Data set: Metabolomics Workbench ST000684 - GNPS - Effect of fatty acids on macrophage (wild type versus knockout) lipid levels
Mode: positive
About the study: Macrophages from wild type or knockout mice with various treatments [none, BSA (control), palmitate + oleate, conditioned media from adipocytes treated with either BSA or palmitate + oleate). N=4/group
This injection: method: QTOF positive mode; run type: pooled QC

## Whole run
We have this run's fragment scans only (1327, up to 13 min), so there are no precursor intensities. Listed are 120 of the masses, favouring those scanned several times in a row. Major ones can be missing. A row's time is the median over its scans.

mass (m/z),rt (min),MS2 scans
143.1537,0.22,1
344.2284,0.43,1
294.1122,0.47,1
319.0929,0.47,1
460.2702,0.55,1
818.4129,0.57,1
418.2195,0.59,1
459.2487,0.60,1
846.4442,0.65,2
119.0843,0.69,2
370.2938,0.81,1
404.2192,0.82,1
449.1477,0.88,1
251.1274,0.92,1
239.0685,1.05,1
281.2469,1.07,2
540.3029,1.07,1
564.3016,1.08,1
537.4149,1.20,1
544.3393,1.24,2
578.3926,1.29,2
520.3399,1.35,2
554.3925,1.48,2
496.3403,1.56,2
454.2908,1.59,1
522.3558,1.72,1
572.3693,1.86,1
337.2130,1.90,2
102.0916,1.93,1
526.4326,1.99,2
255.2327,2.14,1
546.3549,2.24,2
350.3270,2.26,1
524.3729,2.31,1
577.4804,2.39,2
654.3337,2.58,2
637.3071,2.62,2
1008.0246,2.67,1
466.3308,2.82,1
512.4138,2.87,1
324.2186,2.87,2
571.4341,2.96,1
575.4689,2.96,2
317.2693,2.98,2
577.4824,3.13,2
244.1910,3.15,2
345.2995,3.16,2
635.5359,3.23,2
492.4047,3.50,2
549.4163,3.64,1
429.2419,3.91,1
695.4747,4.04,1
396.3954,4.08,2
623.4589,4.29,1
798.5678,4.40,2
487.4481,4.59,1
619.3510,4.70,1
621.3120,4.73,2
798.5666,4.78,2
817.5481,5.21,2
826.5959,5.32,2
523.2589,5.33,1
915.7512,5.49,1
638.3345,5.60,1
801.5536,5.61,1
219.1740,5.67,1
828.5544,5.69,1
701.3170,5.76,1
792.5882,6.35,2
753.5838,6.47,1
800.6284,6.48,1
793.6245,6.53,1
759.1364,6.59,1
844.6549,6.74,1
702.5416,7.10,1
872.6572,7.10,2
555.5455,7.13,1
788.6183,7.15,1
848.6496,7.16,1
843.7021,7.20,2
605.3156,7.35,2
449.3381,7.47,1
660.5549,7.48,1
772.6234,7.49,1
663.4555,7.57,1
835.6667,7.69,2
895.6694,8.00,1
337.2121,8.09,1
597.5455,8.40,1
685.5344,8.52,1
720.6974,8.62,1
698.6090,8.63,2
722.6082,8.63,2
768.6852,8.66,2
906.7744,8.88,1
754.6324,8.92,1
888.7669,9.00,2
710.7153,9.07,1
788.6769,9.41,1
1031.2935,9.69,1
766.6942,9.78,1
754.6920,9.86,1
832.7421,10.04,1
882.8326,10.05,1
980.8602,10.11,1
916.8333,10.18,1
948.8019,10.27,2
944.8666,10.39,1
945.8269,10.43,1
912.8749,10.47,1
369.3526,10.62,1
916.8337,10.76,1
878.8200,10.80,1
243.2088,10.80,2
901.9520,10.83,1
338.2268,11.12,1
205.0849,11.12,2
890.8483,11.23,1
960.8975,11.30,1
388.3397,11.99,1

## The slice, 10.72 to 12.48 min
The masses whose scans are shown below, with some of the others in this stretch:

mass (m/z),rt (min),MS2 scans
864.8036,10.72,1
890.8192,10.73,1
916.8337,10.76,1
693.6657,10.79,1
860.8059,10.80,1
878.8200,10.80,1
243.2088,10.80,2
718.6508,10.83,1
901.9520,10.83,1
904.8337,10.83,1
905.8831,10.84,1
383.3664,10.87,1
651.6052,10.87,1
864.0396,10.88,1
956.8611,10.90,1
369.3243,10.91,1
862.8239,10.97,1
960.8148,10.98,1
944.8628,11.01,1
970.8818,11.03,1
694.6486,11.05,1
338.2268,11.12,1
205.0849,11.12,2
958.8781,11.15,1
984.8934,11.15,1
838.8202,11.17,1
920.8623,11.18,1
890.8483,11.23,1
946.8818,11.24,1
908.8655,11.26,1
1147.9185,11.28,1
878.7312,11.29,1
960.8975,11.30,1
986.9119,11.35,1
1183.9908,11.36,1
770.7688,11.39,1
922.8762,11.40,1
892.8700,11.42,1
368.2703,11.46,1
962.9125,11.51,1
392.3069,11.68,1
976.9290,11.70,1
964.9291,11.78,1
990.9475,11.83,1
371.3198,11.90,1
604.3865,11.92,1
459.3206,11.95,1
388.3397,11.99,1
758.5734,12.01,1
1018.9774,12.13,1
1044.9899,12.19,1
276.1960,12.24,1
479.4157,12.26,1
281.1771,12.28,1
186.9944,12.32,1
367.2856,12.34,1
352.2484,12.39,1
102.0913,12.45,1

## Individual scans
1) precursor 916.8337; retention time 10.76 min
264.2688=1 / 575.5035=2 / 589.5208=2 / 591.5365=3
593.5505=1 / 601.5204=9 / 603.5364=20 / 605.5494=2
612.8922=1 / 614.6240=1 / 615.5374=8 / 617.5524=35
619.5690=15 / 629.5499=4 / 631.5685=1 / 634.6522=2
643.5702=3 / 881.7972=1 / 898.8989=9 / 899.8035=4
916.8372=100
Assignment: Level 3: TG 55:3 | C58H106O6 | [M+NH4]+.
Annotated peaks: 916.8372: precursor | 899.8035: C58H107O6+ (loss of NH3) | 634.6522: C42H84NO2+ | 629.5499: C41H73O4+ | 619.5690: C40H75O4+ | 617.5524: C40H73O4+ | 615.5374: C40H71O4+ | 605.5494: C39H73O4+ | 603.5364: C39H71O4+ | 601.5204: C39H69O4+ | 591.5365: C38H71O4+ | 589.5208: C38H69O4+ | 575.5035: C37H67O4+

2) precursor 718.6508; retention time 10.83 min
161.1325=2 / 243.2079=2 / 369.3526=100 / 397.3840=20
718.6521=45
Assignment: Lipid: CE 22:4 (C49H80O2, [M+NH4]+). Double-bond position and branching are not determined.
Annotated peaks: 718.6521: precursor | 397.3840: C29H49+ | 369.3526: C27H45+

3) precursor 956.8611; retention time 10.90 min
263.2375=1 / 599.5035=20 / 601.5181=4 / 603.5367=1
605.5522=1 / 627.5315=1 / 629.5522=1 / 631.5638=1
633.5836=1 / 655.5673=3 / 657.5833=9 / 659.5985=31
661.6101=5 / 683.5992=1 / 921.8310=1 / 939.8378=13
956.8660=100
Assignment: Level 3: TG 58:4 | C61H110O6 | [M+NH4]+.
Annotated peaks: 956.8660: precursor | 939.8378: C61H111O6+ (loss of NH3) | 921.8310: C61H109O5+ (loss of H2O + NH3) | 661.6101: C43H81O4+ | 659.5985: C43H79O4+ | 657.5833: C43H77O4+ | 655.5673: C43H75O4+ | 633.5836: C41H77O4+ | 601.5181: C39H69O4+ | 599.5035: C39H67O4+

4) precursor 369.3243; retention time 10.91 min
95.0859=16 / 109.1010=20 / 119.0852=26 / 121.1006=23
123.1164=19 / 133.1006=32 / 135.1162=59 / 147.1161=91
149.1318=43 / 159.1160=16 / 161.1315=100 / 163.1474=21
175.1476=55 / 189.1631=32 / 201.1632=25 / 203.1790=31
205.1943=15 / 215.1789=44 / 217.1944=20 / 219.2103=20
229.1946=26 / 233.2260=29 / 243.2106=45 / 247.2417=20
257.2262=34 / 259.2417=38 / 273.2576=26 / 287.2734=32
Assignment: Fragments with one fitting formula: 163.1474 C12H19+, 161.1315 C12H17+, 159.1160 C12H15+, 149.1318 C11H17+, 147.1161 C11H15+, 135.1162 C10H15+, 133.1006 C10H13+, 123.1164 C9H15+, 121.1006 C9H13+, 119.0852 C9H11+, 109.1010 C8H13+, 95.0859 C7H11+. Ranked ion formulas (unconfirmed): C25H41N2+, score 0.19.

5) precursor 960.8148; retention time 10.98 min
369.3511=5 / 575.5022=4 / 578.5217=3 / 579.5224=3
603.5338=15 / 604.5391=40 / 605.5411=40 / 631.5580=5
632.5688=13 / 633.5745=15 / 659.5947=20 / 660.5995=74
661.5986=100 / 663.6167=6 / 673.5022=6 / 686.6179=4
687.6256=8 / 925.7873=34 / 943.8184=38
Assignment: Tentative composition C57H111NNaO8+. Another ion of the same compound would help confirm this. (p = 0.59).
Annotated peaks: 661.5986: C39H81O7+ | 633.5745: C39H78NaO4+

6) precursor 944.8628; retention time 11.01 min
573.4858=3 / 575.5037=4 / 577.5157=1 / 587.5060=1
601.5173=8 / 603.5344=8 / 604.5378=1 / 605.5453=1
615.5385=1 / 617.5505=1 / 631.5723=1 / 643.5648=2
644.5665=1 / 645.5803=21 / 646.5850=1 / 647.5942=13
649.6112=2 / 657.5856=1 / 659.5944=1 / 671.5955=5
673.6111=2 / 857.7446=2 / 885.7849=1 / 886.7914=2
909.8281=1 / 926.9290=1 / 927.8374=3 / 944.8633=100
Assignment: triacylglycerol; TG 57:3; C60H110O6; [M+NH4]+. Only the total of carbons and double bonds is known.
Annotated peaks: 944.8633: precursor | 927.8374: C60H111O6+ (loss of NH3) | 886.7914: C57H106O6+• | 885.7849: C57H105O6+ (loss of C3H9N) | 673.6111: C44H81O4+ | 671.5955: C44H79O4+ | 659.5944: C43H79O4+ | 649.6112: C42H81O4+ | 647.5942: C42H79O4+ | 645.5803: C42H77O4+ | 643.5648: C42H75O4+ | 603.5344: C39H71O4+ | 601.5173: C39H69O4+ | 587.5060: C38H67O4+ | 577.5157: C37H69O4+ | 575.5037: C37H67O4+ | 573.4858: C37H65O4+

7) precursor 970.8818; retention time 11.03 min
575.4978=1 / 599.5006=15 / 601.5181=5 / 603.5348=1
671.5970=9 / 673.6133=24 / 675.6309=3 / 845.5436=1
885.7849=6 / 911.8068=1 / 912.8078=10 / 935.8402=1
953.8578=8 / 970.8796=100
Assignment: Level 3: TG 59:4 | C62H112O6 | [M+NH4]+.
Annotated peaks: 970.8796: precursor | 953.8578: C62H113O6+ (loss of NH3) | 935.8402: C62H111O5+ (loss of H2O + NH3) | 912.8078: C59H108O6+• | 911.8068: C59H107O6+ (loss of C3H9N) | 885.7849: C57H105O6+ (loss of C5H11N) | 675.6309: C44H83O4+ | 673.6133: C44H81O4+ | 671.5970: C44H79O4+ | 603.5348: C39H71O4+ | 601.5181: C39H69O4+ | 599.5006: C39H67O4+

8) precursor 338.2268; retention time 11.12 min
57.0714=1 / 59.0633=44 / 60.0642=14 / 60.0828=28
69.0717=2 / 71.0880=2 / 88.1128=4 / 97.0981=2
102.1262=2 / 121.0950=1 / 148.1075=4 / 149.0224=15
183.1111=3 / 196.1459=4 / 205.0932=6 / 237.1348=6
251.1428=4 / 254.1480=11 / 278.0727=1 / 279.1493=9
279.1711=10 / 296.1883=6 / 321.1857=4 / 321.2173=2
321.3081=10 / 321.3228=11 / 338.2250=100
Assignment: Fragments with one fitting formula: 148.1075 C5H14N3O2+, 88.1128 C5H14N+.

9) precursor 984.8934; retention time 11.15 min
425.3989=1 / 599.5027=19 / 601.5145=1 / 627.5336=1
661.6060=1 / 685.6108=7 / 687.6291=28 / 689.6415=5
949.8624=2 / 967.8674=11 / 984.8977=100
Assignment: [M+NH4]+ of TG 60:4, C63H114O6 (rule-based lipid annotation).
Annotated peaks: 984.8977: precursor | 967.8674: C63H115O6+ (loss of NH3) | 949.8624: C63H113O5+ (loss of H2O + NH3) | 689.6415: C45H85O4+ | 687.6291: C45H83O4+ | 685.6108: C45H81O4+ | 601.5145: C39H69O4+ | 599.5027: C39H67O4+

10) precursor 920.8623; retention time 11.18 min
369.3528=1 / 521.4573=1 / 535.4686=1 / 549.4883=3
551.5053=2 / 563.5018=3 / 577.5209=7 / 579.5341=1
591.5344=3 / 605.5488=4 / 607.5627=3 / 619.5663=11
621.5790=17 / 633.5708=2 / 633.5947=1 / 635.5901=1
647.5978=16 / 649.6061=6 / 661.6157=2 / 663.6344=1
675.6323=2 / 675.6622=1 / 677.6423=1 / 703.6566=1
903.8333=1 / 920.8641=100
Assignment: Level 3: TG 55:1 | C58H110O6 | [M+NH4]+.
Annotated peaks: 920.8641: precursor | 903.8333: C58H111O6+ (loss of NH3) | 661.6157: C43H81O4+ | 647.5978: C42H79O4+ | 633.5708: C40H75NO4+• | 621.5790: C40H77O4+ | 619.5663: C40H75O4+ | 607.5627: C39H75O4+ | 605.5488: C39H73O4+ | 591.5344: C38H71O4+ | 579.5341: C37H71O4+ | 577.5209: C37H69O4+ | 563.5018: C36H67O4+ | 551.5053: C35H67O4+ | 549.4883: C35H65O4+ | 535.4686: C34H63O4+ | 521.4573: C33H61O4+

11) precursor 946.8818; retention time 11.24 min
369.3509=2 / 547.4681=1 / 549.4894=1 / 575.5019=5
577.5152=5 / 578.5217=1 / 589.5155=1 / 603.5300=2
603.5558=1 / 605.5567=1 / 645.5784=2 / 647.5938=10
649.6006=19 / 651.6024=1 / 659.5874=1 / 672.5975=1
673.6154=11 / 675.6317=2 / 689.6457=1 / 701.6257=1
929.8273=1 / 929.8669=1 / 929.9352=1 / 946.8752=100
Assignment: Composition C60H116NO6+; not identified further. (p = 1.00). Class: Glycerolipids.
Annotated peaks: 946.8752: precursor | 689.6457: C45H85O4+ | 675.6317: C44H83O4+ | 673.6154: C44H81O4+ | 647.5938: C42H79O4+ | 645.5784: C42H77O4+ | 603.5300: C39H71O4+ | 577.5152: C37H69O4+ | 575.5019: C37H67O4+ | 549.4894: C35H65O4+ | 369.3509: C27H45+

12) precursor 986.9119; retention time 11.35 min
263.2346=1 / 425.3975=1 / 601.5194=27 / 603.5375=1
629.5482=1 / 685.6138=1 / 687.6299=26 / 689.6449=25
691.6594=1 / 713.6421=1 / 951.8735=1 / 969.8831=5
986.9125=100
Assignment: [M+NH4]+ of TG 60:3, C63H116O6 (rule-based lipid annotation). Sum composition; the individual chains are not resolved.
Annotated peaks: 986.9125: precursor | 969.8831: C63H117O6+ (loss of NH3) | 689.6449: C45H85O4+ | 687.6299: C45H83O4+ | 601.5194: C39H69O4+

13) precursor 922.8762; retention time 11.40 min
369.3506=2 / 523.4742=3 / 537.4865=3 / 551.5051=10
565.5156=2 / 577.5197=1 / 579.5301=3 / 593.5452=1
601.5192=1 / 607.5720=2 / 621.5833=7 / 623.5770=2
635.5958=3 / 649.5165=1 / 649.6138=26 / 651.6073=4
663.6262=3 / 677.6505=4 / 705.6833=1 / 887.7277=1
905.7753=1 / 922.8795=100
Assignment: Level 3: TG 55:0 | C58H112O6 | [M+NH4]+.
Annotated peaks: 922.8795: precursor | 663.6262: C43H83O4+ | 649.6138: C42H81O4+ | 635.5958: C41H79O4+ | 621.5833: C40H77O4+ | 579.5301: C37H71O4+ | 565.5156: C36H69O4+ | 551.5051: C35H67O4+ | 537.4865: C34H65O4+ | 523.4742: C33H63O4+ | 369.3506: C27H45+

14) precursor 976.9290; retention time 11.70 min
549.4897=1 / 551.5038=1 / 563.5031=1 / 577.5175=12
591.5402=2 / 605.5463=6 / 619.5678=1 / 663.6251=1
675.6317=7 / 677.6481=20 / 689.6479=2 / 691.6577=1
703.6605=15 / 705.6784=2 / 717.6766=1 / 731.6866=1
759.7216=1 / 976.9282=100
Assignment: Lipid: TG 59:1 (C62H118O6, [M+NH4]+). Only the total of carbons and double bonds is known.
Annotated peaks: 976.9282: precursor | 717.6766: C47H89O4+ | 705.6784: C46H89O4+ | 703.6605: C46H87O4+ | 689.6479: C45H85O4+ | 675.6317: C44H83O4+ | 605.5463: C39H73O4+ | 577.5175: C37H69O4+ | 563.5031: C36H67O4+ | 549.4897: C35H65O4+

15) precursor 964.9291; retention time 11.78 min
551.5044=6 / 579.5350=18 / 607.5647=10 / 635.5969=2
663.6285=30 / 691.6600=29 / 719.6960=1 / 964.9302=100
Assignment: triacylglycerol; TG 58:0; C61H118O6; [M+NH4]+. Sum composition; the individual chains are not resolved.
Annotated peaks: 964.9302: precursor | 691.6600: C45H87O4+ | 663.6285: C43H83O4+ | 635.5969: C41H79O4+ | 607.5647: C39H75O4+ | 579.5350: C37H71O4+ | 551.5044: C35H67O4+

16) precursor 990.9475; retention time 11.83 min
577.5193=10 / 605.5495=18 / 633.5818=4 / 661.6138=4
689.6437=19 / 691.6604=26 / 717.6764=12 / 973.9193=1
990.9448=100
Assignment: [M+NH4]+ of TG 60:1, C63H120O6 (rule-based lipid annotation).
Annotated peaks: 990.9448: precursor | 717.6764: C47H89O4+ | 691.6604: C45H87O4+ | 689.6437: C45H85O4+ | 661.6138: C43H81O4+ | 633.5818: C41H77O4+ | 605.5495: C39H73O4+ | 577.5193: C37H69O4+

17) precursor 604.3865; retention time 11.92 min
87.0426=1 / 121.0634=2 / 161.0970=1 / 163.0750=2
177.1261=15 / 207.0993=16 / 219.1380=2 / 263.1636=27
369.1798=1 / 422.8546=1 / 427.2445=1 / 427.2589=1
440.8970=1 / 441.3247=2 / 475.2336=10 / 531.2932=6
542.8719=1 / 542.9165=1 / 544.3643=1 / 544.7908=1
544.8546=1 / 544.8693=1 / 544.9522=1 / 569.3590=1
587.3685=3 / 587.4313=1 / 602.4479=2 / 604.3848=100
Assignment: Tentatively Cc1cc(CCC(=O)OCCOCCOCCOC(=O)CCc2cc(C)c(O)c(C(C)(C)C)c2)cc(C(C)(C)C)c1O (C34H50O8, [M+NH4]+). (p = 0.59). Class: Benzene and substituted derivatives.
Annotated peaks: 604.3848: precursor | 544.3643: C32H50NO6+ (loss of C2H4O2) | 531.2932: C30H43O8+ (loss of C4H11N) | 475.2336: C26H35O8+ | 263.1636: C16H23O3+ | 219.1380: C14H19O2+ | 177.1261: C12H17O+ | 163.0750: C10H11O2+
Candidates for C34H50O8 [M+NH4]+, with the chance of each: 0.59 Cc1cc(CCC(=O)OCCOCCOCCOC(=O)CCc2cc(C)c(O)c(C(C)(C)C)c2)cc(C(C)(C)C)c1O | 0.05 Cc1cc(O)c(C(C)(C)C)cc1CCC(=O)OCCOCCOCCOC(=O)CCc1cc(C(C)(C)C)c(O)cc1C | 0.36 other

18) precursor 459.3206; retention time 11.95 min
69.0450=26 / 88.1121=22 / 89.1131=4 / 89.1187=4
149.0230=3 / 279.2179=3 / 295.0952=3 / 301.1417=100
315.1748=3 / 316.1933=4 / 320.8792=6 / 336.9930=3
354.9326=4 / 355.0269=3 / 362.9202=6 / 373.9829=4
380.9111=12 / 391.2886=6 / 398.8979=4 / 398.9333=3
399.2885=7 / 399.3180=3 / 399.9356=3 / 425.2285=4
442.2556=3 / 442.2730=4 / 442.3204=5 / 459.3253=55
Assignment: Fragments with one fitting formula: 88.1121 C5H14N+, 69.0450 C3H5N2+. Ranked ion formulas (unconfirmed): C27H43N2O4+, score 0.08.

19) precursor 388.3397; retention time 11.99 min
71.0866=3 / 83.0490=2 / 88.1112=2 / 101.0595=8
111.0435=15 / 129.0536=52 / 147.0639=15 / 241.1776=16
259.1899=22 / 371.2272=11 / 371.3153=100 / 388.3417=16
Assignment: [M+NH4]+ of C22H42O4, probably Di(2-ethylhexyl) adipate, CCCCC(CC)COC(=O)CCCCC(=O)OCC(CC)CCCC. (p = 0.85). Class: Fatty Acyls.
Annotated peaks: 388.3417: precursor | 371.3153: C22H43O4+ (loss of NH3) | 259.1899: C14H27O4+ | 147.0639: C6H11O4+ | 129.0536: C6H9O3+ | 111.0435: C6H7O2+ | 101.0595: C5H9O2+
Candidates for C22H42O4 [M+NH4]+, with the chance of each: 0.85 Di(2-ethylhexyl) adipate, CCCCC(CC)COC(=O)CCCCC(=O)OCC(CC)CCCC | 0.07 Dioctyl adipate, CCCCCCCCOC(=O)CCCCC(=O)OCCCCCCCC | 0.08 other

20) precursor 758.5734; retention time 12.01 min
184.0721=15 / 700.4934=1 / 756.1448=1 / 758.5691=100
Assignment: C42H81NO8P+; most likely C42H80NO8P as [M+H]+. No structure assigned. (p = 0.91). Class: Glycerophospholipids.
Annotated peaks: 758.5691: precursor | 184.0721: C5H15NO4P+

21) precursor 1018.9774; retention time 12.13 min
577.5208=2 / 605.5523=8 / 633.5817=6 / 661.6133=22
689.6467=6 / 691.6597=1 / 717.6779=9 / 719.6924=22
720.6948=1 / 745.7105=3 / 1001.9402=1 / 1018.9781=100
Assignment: triacylglycerol; TG 62:1; C65H124O6; [M+NH4]+. Only the total of carbons and double bonds is known.
Annotated peaks: 1018.9781: precursor | 745.7105: C49H93O4+ | 719.6924: C47H91O4+ | 717.6779: C47H89O4+ | 689.6467: C45H85O4+ | 661.6133: C43H81O4+ | 633.5817: C41H77O4+ | 605.5523: C39H73O4+ | 577.5208: C37H69O4+

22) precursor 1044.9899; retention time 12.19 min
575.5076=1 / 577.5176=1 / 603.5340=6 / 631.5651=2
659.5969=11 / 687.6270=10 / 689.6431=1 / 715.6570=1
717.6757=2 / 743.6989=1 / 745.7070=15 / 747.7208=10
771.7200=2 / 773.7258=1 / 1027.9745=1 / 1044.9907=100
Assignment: Tentative composition C67H130NO6+.
Annotated peaks: 1044.9907: precursor | 771.7200: C51H95O4+ | 747.7208: C49H95O4+ | 745.7070: C49H93O4+ | 717.6757: C47H89O4+ | 715.6570: C47H87O4+ | 689.6431: C45H85O4+ | 687.6270: C45H83O4+ | 659.5969: C43H79O4+ | 631.5651: C41H75O4+ | 603.5340: C39H71O4+ | 577.5176: C37H69O4+

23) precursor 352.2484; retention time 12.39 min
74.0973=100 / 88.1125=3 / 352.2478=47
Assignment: Composition C20H34NO4+; not identified further. (p = 0.95).
Annotated peaks: 352.2478: precursor | 74.0973: C4H12N+

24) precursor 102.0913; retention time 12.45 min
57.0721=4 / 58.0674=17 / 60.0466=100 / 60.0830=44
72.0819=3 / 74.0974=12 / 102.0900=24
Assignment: Tentative composition C5H12NO+.

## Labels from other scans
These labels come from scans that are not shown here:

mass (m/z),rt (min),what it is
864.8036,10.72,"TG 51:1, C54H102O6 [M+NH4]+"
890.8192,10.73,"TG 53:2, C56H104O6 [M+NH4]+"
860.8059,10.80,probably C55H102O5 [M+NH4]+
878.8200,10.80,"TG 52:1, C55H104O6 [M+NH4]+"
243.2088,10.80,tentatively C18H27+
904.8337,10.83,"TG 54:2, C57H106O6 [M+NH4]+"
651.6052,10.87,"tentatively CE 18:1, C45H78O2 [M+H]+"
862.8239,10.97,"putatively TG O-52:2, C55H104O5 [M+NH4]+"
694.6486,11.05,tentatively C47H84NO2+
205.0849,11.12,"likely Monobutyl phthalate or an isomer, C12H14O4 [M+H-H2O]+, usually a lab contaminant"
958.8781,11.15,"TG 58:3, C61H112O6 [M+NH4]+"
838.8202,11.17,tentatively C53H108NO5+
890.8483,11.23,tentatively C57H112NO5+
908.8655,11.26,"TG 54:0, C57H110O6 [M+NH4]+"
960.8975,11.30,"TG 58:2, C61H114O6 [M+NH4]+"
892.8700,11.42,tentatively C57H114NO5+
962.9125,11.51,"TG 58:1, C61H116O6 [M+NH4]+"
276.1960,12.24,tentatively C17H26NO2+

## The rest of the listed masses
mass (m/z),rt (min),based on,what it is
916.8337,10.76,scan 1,"TG 55:3, C58H106O6 [M+NH4]+"
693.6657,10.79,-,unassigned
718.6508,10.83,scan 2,"CE 22:4, C49H80O2 [M+NH4]+"
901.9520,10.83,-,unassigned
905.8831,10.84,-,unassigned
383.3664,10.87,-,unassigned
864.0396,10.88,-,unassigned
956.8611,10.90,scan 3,"TG 58:4, C61H110O6 [M+NH4]+"
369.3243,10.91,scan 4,unassigned
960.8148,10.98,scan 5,tentatively C57H111NNaO8+
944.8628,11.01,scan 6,"TG 57:3, C60H110O6 [M+NH4]+"
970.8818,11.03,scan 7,"TG 59:4, C62H112O6 [M+NH4]+"
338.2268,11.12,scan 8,unassigned
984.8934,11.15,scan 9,"TG 60:4, C63H114O6 [M+NH4]+"
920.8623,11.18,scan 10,"TG 55:1, C58H110O6 [M+NH4]+"
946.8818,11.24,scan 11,C60H116NO6+
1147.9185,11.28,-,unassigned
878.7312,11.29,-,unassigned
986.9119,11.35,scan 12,"TG 60:3, C63H116O6 [M+NH4]+"
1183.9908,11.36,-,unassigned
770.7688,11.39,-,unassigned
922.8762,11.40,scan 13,"TG 55:0, C58H112O6 [M+NH4]+"
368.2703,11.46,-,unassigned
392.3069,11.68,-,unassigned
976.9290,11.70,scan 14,"TG 59:1, C62H118O6 [M+NH4]+"
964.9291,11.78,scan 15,"TG 58:0, C61H118O6 [M+NH4]+"
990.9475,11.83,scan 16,"TG 60:1, C63H120O6 [M+NH4]+"
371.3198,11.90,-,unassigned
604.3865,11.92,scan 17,"tentatively Cc1cc(CCC(=O)OCCOCCOCCOC(=O)CCc2cc(C)c(O)c(C(C)(C)C)c2)cc(C(C)(C)C)c1O, C34H50O8 [M+NH4]+, usually a lab contaminant"
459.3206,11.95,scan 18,unassigned
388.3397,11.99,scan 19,"likely Di(2-ethylhexyl) adipate, C22H42O4 [M+NH4]+, usually a lab contaminant"
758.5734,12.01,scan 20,probably C42H80NO8P [M+H]+
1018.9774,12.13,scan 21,"TG 62:1, C65H124O6 [M+NH4]+"
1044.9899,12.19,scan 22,tentatively C67H130NO6+
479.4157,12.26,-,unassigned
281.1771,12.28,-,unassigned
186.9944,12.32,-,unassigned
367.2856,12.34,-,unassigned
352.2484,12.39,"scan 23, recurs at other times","C20H34NO4+ (perhaps background, or a peak's tail)"
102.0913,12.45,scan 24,tentatively C5H12NO+